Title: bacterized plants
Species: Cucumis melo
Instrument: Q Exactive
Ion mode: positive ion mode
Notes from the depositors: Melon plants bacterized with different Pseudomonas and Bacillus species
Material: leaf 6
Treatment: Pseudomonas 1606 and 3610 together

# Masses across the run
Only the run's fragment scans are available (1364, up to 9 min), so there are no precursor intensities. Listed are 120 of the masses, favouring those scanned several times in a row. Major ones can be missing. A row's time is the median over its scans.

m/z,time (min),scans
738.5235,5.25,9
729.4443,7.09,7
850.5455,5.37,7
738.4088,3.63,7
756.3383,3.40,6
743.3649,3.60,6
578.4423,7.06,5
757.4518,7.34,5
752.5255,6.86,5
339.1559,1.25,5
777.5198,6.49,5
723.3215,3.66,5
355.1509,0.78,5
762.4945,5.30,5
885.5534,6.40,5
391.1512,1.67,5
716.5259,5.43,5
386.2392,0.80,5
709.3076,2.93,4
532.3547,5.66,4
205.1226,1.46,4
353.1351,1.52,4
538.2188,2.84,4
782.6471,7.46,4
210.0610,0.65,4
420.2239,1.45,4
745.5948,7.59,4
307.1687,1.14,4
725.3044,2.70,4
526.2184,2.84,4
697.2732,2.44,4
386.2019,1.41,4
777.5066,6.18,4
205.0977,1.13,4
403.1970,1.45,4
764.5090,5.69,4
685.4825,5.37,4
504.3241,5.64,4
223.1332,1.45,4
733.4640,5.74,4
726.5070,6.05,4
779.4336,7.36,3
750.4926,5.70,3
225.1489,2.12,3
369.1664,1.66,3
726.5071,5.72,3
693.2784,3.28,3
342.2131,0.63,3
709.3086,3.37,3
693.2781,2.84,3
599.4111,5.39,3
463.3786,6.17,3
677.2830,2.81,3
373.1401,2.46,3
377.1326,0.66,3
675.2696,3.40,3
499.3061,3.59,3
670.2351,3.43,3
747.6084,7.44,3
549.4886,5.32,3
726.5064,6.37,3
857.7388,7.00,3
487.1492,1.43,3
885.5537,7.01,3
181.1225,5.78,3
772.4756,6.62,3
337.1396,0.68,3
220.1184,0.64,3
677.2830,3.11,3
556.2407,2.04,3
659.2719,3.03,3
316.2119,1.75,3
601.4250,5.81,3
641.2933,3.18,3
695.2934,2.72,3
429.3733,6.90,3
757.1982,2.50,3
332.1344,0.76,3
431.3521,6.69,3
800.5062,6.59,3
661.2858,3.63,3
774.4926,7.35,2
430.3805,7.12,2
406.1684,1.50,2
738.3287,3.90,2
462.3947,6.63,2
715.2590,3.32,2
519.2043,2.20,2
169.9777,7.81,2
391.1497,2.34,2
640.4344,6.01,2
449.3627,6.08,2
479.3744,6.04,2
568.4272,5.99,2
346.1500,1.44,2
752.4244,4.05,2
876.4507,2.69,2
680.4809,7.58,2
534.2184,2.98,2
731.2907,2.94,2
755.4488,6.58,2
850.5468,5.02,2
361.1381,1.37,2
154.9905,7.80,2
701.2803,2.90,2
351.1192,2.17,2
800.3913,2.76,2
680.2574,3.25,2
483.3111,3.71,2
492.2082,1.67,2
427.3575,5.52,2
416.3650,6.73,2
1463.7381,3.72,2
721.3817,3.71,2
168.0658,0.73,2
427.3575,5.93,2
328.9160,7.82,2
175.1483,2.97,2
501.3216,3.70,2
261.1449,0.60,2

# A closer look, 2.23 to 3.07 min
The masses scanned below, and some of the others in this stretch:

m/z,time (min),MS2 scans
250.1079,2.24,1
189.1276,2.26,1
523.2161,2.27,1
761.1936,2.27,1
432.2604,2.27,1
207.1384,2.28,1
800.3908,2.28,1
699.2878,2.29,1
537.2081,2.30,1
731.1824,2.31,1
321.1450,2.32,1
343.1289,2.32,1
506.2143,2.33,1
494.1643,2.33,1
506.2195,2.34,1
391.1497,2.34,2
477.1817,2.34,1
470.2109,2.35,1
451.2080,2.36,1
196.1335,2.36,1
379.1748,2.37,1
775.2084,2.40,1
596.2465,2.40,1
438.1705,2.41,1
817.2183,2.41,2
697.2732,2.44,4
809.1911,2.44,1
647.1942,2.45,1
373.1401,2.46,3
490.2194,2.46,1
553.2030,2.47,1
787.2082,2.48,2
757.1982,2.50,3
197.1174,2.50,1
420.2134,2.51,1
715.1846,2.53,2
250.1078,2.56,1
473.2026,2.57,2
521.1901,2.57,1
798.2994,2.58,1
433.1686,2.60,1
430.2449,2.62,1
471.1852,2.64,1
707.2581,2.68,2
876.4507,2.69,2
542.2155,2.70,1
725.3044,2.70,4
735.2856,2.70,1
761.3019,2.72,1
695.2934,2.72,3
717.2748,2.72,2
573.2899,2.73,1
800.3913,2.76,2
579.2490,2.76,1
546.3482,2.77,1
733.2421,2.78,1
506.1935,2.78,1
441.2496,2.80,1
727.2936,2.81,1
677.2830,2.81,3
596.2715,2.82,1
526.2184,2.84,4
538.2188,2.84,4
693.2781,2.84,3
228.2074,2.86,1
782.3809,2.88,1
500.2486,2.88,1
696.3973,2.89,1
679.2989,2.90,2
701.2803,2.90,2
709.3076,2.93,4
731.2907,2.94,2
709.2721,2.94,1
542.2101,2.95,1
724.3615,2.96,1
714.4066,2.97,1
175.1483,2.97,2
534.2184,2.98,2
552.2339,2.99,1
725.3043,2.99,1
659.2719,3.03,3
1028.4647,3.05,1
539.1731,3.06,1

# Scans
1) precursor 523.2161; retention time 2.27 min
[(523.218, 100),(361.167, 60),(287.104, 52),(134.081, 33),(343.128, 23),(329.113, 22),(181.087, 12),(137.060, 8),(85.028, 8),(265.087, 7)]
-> Best ion formula, uncertain: C24H36NaO11+. Another ion of the same compound would help confirm this.

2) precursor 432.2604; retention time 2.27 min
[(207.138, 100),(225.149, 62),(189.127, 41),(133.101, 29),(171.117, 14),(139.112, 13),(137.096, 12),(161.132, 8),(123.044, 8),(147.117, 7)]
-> Candidate ion formulas, none certain: C21H38NO8+ 0.67. The first would be C21H34O8 as [M+NH4]+. Assuming C21H38NO8+: assigned ions: 225.149 C13H21O3+, 207.138 C13H19O2+, 189.127 C13H17O+, 171.117 C13H15+, 161.132 C12H17+, 147.117 C11H15+, 139.112 C9H15O+, 137.096 C9H13O+, 133.101 C10H13+, 123.044 C7H7O2+.

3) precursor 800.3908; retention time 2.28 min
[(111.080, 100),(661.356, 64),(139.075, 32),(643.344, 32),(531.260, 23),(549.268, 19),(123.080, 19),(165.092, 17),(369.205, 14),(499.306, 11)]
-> By mass alone: 123.080 C8H11O+, 111.080 C7H11O+.

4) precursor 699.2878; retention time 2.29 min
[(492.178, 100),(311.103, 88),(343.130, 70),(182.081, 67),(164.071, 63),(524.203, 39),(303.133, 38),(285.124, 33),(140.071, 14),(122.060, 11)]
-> By mass alone: 140.071 C7H10NO2+, 122.060 C7H8NO+.

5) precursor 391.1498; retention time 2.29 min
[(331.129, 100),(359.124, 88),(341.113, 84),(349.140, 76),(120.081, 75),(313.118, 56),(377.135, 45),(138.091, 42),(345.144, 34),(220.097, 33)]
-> Ion C19H23N2O7+, likely [M+H]+ of C19H22N2O7; structure open.
Annotated peaks:
  377.135 C18H21N2O7+ loss of CH2
  359.124 C18H19N2O6+ loss of CH4O
  349.140 C17H21N2O6+ loss of C2H2O
  345.144 C18H21N2O5+ loss of CH2O2
  341.113 C18H17N2O5+
  331.129 C17H19N2O5+ loss of C2H4O2
  313.118 C17H17N2O4+ loss of C2H6O3
  220.097 C12H14NO3+ loss of C7H9NO4
  138.091 C8H12NO+
  120.081 C8H10N+

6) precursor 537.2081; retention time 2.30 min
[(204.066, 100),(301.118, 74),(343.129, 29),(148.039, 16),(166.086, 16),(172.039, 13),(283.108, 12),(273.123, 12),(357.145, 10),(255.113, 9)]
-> Ion C25H33N2O11+, likely [M+H]+ of C25H32N2O11; structure open.
Annotated peaks:
  357.145 C19H21N2O5+ loss of C6H12O6
  343.129 C18H19N2O5+ loss of C7H14O6
  301.118 C16H17N2O4+
  283.108 C16H15N2O3+
  273.123 C15H17N2O3+
  255.113 C15H15N2O2+
  204.066 C11H10NO3+
  172.039 C10H6NO2+
  166.086 C9H12NO2+
  148.039 C8H6NO2+

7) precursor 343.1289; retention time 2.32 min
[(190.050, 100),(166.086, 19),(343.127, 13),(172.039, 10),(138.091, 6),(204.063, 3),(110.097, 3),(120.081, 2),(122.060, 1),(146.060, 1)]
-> Best ion formula, uncertain: C18H19N2O5+.
Annotated peaks:
  343.127 C18H19N2O5+ (precursor)
  190.050 C10H8NO3+ loss of C8H11NO2
  172.039 C10H6NO2+ loss of C8H13NO3
  166.086 C9H12NO2+ loss of C9H7NO3
  138.091 C8H12NO+

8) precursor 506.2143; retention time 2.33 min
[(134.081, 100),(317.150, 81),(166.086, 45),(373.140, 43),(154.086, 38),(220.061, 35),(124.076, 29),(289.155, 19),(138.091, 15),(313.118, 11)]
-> Candidate ion formulas, none certain: C24H32N3O9+ 0.43. By mass alone: 154.086 C8H12NO2+, 138.091 C8H12NO+, 134.081 C5H12NO3+, 124.076 C7H10NO+.

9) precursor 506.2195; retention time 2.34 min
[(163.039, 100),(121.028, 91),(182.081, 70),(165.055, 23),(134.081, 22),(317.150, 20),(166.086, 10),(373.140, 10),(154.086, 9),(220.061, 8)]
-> By mass alone: 154.086 C8H12NO2+, 134.081 C5H12NO3+.

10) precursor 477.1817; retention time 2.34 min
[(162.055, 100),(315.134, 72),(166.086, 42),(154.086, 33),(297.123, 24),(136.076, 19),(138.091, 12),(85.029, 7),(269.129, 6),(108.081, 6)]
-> Candidate ion formulas, none certain: C30H25N2O4+ 0.64. The first would be C30H24N2O4 as [M+H]+. Assuming C30H25N2O4+: peaks explained: 297.123 C17H17N2O3+, 269.129 C16H17N2O2+, 166.086 C9H12NO2+, 162.055 C9H8NO2+, 154.086 C8H12NO2+, 138.091 C8H12NO+, 136.076 C8H10NO+, 108.081 C7H10N+, 85.029 C4H5O2+.

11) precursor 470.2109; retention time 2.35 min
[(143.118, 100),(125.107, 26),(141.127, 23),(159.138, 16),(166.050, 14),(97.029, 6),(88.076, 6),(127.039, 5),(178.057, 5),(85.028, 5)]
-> Candidate ion formulas, none certain: C25H32N3O4S+ 0.19. By mass alone: 166.050 C8H8NO3+, 159.138 C9H19O2+, 143.118 C7H15N2O+, 127.039 C6H7O3+, 125.107 C7H13N2+, 97.029 C5H5O2+, 88.076 C4H10NO+.

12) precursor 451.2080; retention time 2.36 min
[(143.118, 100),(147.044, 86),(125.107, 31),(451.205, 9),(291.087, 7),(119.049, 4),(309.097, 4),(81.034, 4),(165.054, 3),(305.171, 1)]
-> Ion C22H31N2O8+, likely [M+H]+ of C22H30N2O8; structure open.
Annotated peaks:
  451.205 C22H31N2O8+ (precursor)
  291.087 C15H15O6+ loss of C7H16N2O2
  147.044 C9H7O2+
  143.118 C7H15N2O+
  125.107 C7H13N2+
  119.049 C8H7O+

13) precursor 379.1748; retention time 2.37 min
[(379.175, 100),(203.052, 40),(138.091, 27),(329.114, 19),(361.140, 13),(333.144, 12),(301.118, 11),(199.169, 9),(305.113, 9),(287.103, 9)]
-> By mass alone: 138.091 C8H12NO+.

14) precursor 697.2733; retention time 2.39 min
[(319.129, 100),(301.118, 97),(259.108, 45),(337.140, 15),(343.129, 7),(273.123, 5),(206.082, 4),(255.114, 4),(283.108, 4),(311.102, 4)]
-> Candidate ion formulas, none certain: C37H42N2NaO10+ 0.18.

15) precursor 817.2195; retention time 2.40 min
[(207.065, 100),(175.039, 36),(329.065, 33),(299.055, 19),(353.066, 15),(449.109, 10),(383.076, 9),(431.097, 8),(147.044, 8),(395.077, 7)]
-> Tentatively 7-O-(6-sinapoylglucosyl)isoorientin, COc1cc(C=CC(=O)OCC2OC(Oc3cc4oc(-c5ccc(O)c(O)c5)cc(=O)c4c(O)c3C3OC(CO)C(O)C(O)C3O)C(O)C(O)C2O)cc(OC)c1O or a related isomer (C38H40O20, [M+H]+). Likely class: Flavonoids.
Candidates for C38H40O20 [M+H]+, with the chance of each:
  7-O-(6-sinapoylglucosyl)isoorientin, COc1cc(C=CC(=O)OCC2OC(Oc3cc4oc(-c5ccc(O)c(O)c5)cc(=O)c4c(O)c3C3OC(CO)C(O)C(O)C3O)C(O)C(O)C2O)cc(OC)c1O (27%)
  other (73%)
Annotated peaks:
  449.109 C21H21O11+
  431.097 C21H19O10+
  395.077 C21H15O8+
  383.076 C20H15O8+
  353.066 C19H13O7+
  329.065 C17H13O7+
  299.055 C16H11O6+
  207.065 C11H11O4+
  175.039 C10H7O3+
  147.044 C9H7O2+

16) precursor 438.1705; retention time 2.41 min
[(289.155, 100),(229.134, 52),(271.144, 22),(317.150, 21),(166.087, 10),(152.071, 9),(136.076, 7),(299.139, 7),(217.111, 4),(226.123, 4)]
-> Candidate ion formulas, none certain: C20H28N3O6S+ 0.18. By mass alone: 166.087 C9H12NO2+, 152.071 C8H10NO2+, 136.076 C8H10NO+.

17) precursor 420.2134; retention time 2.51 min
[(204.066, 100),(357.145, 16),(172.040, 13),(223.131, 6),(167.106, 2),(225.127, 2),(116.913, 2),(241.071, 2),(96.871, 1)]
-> Best ion formula, uncertain: C21H30N3O6+.
Candidates for C21H29N3O6 [M+H]+, with the chance of each:
  CC(C)(C)N(C(=O)OCC(CN1C(=O)c2ccccc2C1=O)OC(N)=O)C(C)(C)C (10%)
  other (90%)
Annotated peaks:
  357.145 C19H21N2O5+
  204.066 C11H10NO3+
  172.040 C10H6NO2+

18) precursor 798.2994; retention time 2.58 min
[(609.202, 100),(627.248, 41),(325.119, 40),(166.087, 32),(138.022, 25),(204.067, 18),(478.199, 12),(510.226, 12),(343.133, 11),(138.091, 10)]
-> By mass alone: 166.087 C9H12NO2+, 138.091 C8H12NO+.

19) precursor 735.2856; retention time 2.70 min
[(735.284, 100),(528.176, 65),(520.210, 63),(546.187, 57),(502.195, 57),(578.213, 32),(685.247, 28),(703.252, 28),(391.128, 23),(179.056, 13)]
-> Best ion formula, uncertain: C35H44N4NaO12+. Another ion of the same compound would help confirm this.
Annotated peaks:
  735.284 C35H44N4NaO12+ (precursor)
  528.176 C27H27N3NaO7+
  502.195 C26H29N3NaO6+

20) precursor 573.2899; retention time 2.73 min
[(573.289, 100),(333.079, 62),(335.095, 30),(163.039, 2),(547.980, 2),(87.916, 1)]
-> Best ion formula, uncertain: C26H46NaO12+.
Annotated peaks:
  573.289 C26H46NaO12+ (precursor)
  335.095 C11H20NaO10+
  333.079 C11H18NaO10+

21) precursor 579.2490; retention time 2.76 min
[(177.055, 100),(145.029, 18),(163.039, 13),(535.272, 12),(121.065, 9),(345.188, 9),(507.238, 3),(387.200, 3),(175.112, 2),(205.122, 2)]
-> Candidate ion formulas, none certain: C21H40N4NaO13+ 0.15. By mass alone: 121.065 C8H9O+.

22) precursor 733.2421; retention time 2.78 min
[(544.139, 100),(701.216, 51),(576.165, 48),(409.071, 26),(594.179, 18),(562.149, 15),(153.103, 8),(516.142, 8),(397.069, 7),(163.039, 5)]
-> Candidate ion formulas, none certain: C29H41N4O18+ 0.12. Precursor loses CH4O to 701.216. By mass alone: 153.103 C8H13N2O+.

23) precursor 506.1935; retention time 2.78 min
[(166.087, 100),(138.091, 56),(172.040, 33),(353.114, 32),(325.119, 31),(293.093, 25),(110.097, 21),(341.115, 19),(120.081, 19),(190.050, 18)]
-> Ion C27H28N3O7+, likely [M+H]+ of C27H27N3O7; structure open.
Annotated peaks:
  353.114 C19H17N2O5+ loss of C8H11NO2
  341.115 C18H17N2O5+ loss of C9H11NO2
  325.119 C18H17N2O4+ loss of C9H11NO3
  293.093 C17H13N2O3+
  190.050 C10H8NO3+
  172.040 C10H6NO2+
  166.087 C9H12NO2+
  138.091 C8H12NO+
  120.081 C8H10N+
  110.097 C7H12N+

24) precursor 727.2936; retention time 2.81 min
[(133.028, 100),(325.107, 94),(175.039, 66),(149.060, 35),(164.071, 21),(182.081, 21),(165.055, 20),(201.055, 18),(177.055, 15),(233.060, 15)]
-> Candidate ion formulas, none certain: C33H47N2O16+ 0.12.

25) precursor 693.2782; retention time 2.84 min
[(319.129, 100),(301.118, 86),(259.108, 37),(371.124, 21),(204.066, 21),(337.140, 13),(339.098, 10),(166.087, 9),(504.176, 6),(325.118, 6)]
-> Best ion formula, uncertain: C35H41N4O11+.
Annotated peaks:
  504.176 C27H26N3O7+ loss of C8H15NO4
  371.124 C19H19N2O6+
  339.098 C18H15N2O5+
  337.140 C16H21N2O6+
  325.118 C18H17N2O4+
  319.129 C16H19N2O5+
  301.118 C16H17N2O4+
  259.108 C14H15N2O3+
  204.066 C11H10NO3+
  166.087 C9H12NO2+

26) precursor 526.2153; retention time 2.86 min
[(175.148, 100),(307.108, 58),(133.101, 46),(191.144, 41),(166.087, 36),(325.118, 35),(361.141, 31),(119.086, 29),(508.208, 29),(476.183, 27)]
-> By mass alone: 166.087 C9H12NO2+, 133.101 C10H13+, 119.086 C9H11+.

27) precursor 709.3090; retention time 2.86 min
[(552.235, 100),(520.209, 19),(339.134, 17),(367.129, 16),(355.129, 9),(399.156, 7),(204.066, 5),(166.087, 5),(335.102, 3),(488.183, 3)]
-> Candidate ion formulas, none certain: C36H45N4O11+ 0.09. By mass alone: 166.087 C9H12NO2+.

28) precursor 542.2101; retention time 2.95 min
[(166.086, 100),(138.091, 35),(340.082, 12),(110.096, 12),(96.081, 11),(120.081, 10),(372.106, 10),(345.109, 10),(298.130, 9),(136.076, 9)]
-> By mass alone: 166.086 C9H12NO2+, 138.091 C8H12NO+, 136.076 C8H10NO+, 120.081 C8H10N+, 110.096 C7H12N+, 96.081 C6H10N+.

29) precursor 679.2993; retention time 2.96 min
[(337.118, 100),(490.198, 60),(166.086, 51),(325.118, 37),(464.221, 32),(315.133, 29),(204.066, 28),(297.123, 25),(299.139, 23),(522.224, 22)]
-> Tentatively Hv-NCC-1, COC(=O)C1C(=O)c2c([nH]c(Cc3[nH]c(C=O)c(C)c3CCO)c2C)C1c1[nH]c(CC2NC(=O)C(C(O)CO)=C2C)c(C)c1CCC(=O)O (C35H42N4O10, [M+H]+). Likely class: Tetrapyrroles and derivatives.
Candidates for C35H42N4O10 [M+H]+, with the chance of each:
  Hv-NCC-1, COC(=O)C1C(=O)c2c([nH]c(Cc3[nH]c(C=O)c(C)c3CCO)c2C)C1c1[nH]c(CC2NC(=O)C(C(O)CO)=C2C)c(C)c1CCC(=O)O (55%)
  other (45%)
Annotated peaks:
  522.224 C28H32N3O7+ loss of C7H11NO3
  490.198 C27H28N3O6+ loss of C8H15NO4
  337.118 C19H17N2O4+
  325.118 C18H17N2O4+
  315.133 C17H19N2O4+
  299.139 C17H19N2O3+
  297.123 C17H17N2O3+
  204.066 C11H10NO3+
  166.086 C9H12NO2+

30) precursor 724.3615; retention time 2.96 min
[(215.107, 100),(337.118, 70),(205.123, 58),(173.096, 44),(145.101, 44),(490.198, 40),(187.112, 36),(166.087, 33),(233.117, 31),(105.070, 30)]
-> By mass alone: 166.087 C9H12NO2+, 145.101 C11H13+, 105.070 C8H9+.

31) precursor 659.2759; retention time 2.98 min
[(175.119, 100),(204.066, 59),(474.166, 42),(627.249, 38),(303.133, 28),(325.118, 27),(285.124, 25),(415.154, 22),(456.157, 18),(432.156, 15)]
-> Precursor loses CH4O to 627.249.

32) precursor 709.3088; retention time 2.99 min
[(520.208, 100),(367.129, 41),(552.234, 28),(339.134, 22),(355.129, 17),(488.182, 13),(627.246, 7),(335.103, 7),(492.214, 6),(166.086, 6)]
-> Candidate ion formulas, none certain: C36H45N4O11+ 0.13.

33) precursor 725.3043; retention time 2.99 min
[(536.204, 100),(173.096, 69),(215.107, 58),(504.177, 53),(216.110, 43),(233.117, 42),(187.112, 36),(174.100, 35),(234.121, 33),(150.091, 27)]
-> Best ion formula, uncertain: C36H45N4O12+. Another ion of the same compound would help confirm this.
Annotated peaks:
  536.204 C28H30N3O8+ loss of C8H15NO4
  504.177 C27H26N3O7+
  233.117 C14H17O3+
  215.107 C14H15O2+
  187.112 C13H15O+
  173.096 C12H13O+
  150.091 C9H12NO+

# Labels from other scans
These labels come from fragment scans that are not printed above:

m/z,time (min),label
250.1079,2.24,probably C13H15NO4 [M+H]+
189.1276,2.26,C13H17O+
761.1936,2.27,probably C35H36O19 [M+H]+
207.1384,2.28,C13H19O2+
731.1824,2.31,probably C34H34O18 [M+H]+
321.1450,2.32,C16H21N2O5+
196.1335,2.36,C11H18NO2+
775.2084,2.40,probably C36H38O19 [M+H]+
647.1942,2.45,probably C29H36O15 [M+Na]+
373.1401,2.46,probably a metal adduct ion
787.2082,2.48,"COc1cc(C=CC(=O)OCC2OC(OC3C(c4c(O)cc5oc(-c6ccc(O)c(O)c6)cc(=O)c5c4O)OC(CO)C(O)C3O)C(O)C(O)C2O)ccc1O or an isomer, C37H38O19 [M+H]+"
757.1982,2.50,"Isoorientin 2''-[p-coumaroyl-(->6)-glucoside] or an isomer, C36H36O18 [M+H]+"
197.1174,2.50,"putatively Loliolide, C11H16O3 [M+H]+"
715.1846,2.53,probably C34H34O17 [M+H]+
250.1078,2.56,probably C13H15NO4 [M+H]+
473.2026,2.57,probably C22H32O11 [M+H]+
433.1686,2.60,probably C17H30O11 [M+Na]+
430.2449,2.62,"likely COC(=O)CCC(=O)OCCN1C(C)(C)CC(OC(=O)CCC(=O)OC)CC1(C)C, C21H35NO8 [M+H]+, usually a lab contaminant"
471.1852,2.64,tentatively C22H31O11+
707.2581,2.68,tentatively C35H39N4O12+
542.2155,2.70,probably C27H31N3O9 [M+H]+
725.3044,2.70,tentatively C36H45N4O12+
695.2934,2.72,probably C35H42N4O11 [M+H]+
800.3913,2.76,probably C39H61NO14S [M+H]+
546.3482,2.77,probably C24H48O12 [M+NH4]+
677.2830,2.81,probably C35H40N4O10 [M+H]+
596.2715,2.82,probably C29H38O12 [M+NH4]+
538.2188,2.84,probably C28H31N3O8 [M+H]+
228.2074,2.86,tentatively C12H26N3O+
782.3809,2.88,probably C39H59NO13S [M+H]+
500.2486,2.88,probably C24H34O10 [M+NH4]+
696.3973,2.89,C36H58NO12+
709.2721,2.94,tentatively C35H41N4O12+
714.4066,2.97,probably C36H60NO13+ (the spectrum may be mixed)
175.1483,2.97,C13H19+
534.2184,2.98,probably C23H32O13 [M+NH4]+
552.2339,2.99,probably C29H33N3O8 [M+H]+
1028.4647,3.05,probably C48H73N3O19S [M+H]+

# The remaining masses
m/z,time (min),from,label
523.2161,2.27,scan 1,tentatively C24H36NaO11+
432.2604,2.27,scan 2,not assigned
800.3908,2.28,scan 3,not assigned
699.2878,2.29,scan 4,not assigned
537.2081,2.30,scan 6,probably C25H32N2O11 [M+H]+
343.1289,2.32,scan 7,tentatively C18H19N2O5+
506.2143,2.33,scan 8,not assigned
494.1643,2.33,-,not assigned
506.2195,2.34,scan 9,not assigned
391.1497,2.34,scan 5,probably C19H22N2O7 [M+H]+
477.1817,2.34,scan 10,not assigned
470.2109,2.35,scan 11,not assigned
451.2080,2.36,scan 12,probably C22H30N2O8 [M+H]+
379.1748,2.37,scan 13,not assigned
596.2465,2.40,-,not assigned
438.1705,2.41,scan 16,not assigned
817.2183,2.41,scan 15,"tentatively 7-O-(6-sinapoylglucosyl)isoorientin or an isomer, C38H40O20 [M+H]+"
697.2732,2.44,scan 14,not assigned
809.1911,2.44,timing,probably [M+Na]+ of the molecule that gives 787.2082 (C37H38O19)
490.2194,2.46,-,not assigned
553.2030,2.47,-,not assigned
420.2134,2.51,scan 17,tentatively C21H30N3O6+
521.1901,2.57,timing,probably [2M+Na]+ of the molecule that gives 250.1078 (C13H15NO4)
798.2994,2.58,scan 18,not assigned
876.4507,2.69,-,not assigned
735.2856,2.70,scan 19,tentatively C35H44N4NaO12+
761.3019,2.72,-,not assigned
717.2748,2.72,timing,probably [M+Na]+ of the molecule that gives 695.2934 (C35H42N4O11)
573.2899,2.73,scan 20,tentatively C26H46NaO12+
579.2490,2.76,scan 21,not assigned
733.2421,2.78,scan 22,not assigned
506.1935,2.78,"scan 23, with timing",probably [M+H-2H2O]+ of the molecule that gives 542.2155 (C27H31N3O9)
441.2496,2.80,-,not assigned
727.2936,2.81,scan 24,not assigned
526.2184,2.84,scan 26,not assigned
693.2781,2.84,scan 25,tentatively C35H41N4O11+
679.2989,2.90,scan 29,"tentatively Hv-NCC-1, C35H42N4O10 [M+H]+"
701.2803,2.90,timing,probably [M+Na]+ of the molecule that gives 679.2989 (tentatively Hv-NCC-1)
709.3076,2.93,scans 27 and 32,not assigned
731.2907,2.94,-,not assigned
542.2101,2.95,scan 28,not assigned
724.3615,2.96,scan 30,not assigned
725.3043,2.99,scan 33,tentatively C36H45N4O12+
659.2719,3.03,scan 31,not assigned
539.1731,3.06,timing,probably [M+Na]+ of the molecule that gives 534.2184 (C23H32O13)

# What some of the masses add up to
- At 2.48 min, 2 masses probably come from one molecule, COc1cc(C=CC(=O)OCC2OC(OC3C(c4c(O)cc5oc(-c6ccc(O)c(O)c6)cc(=O)c5c4O)OC(CO)C(O)C3O)C(O)C(O)C2O)ccc1O or an isomer (C37H38O19): 787.2082 [M+H]+ and 809.1911 [M+Na]+.
- At 2.56 min, 2 masses probably come from one molecule, C13H15NO4: 250.1078 [M+H]+ and 521.1901 [2M+Na]+.
- At 2.70 min, 2 masses probably come from one molecule, C27H31N3O9: 542.2155 [M+H]+ and 506.1935 [M+H-2H2O]+.
- At 2.72 min, 2 masses probably come from one molecule, C35H42N4O11: 695.2934 [M+H]+ and 717.2748 [M+Na]+.
- At 2.90 min, 2 masses probably come from one molecule, tentatively Hv-NCC-1 (C35H42N4O10): 679.2989 [M+H]+ and 701.2803 [M+Na]+.
- At 2.98 min, 2 masses probably come from one molecule, C23H32O13: 534.2184 [M+NH4]+ and 539.1731 [M+Na]+.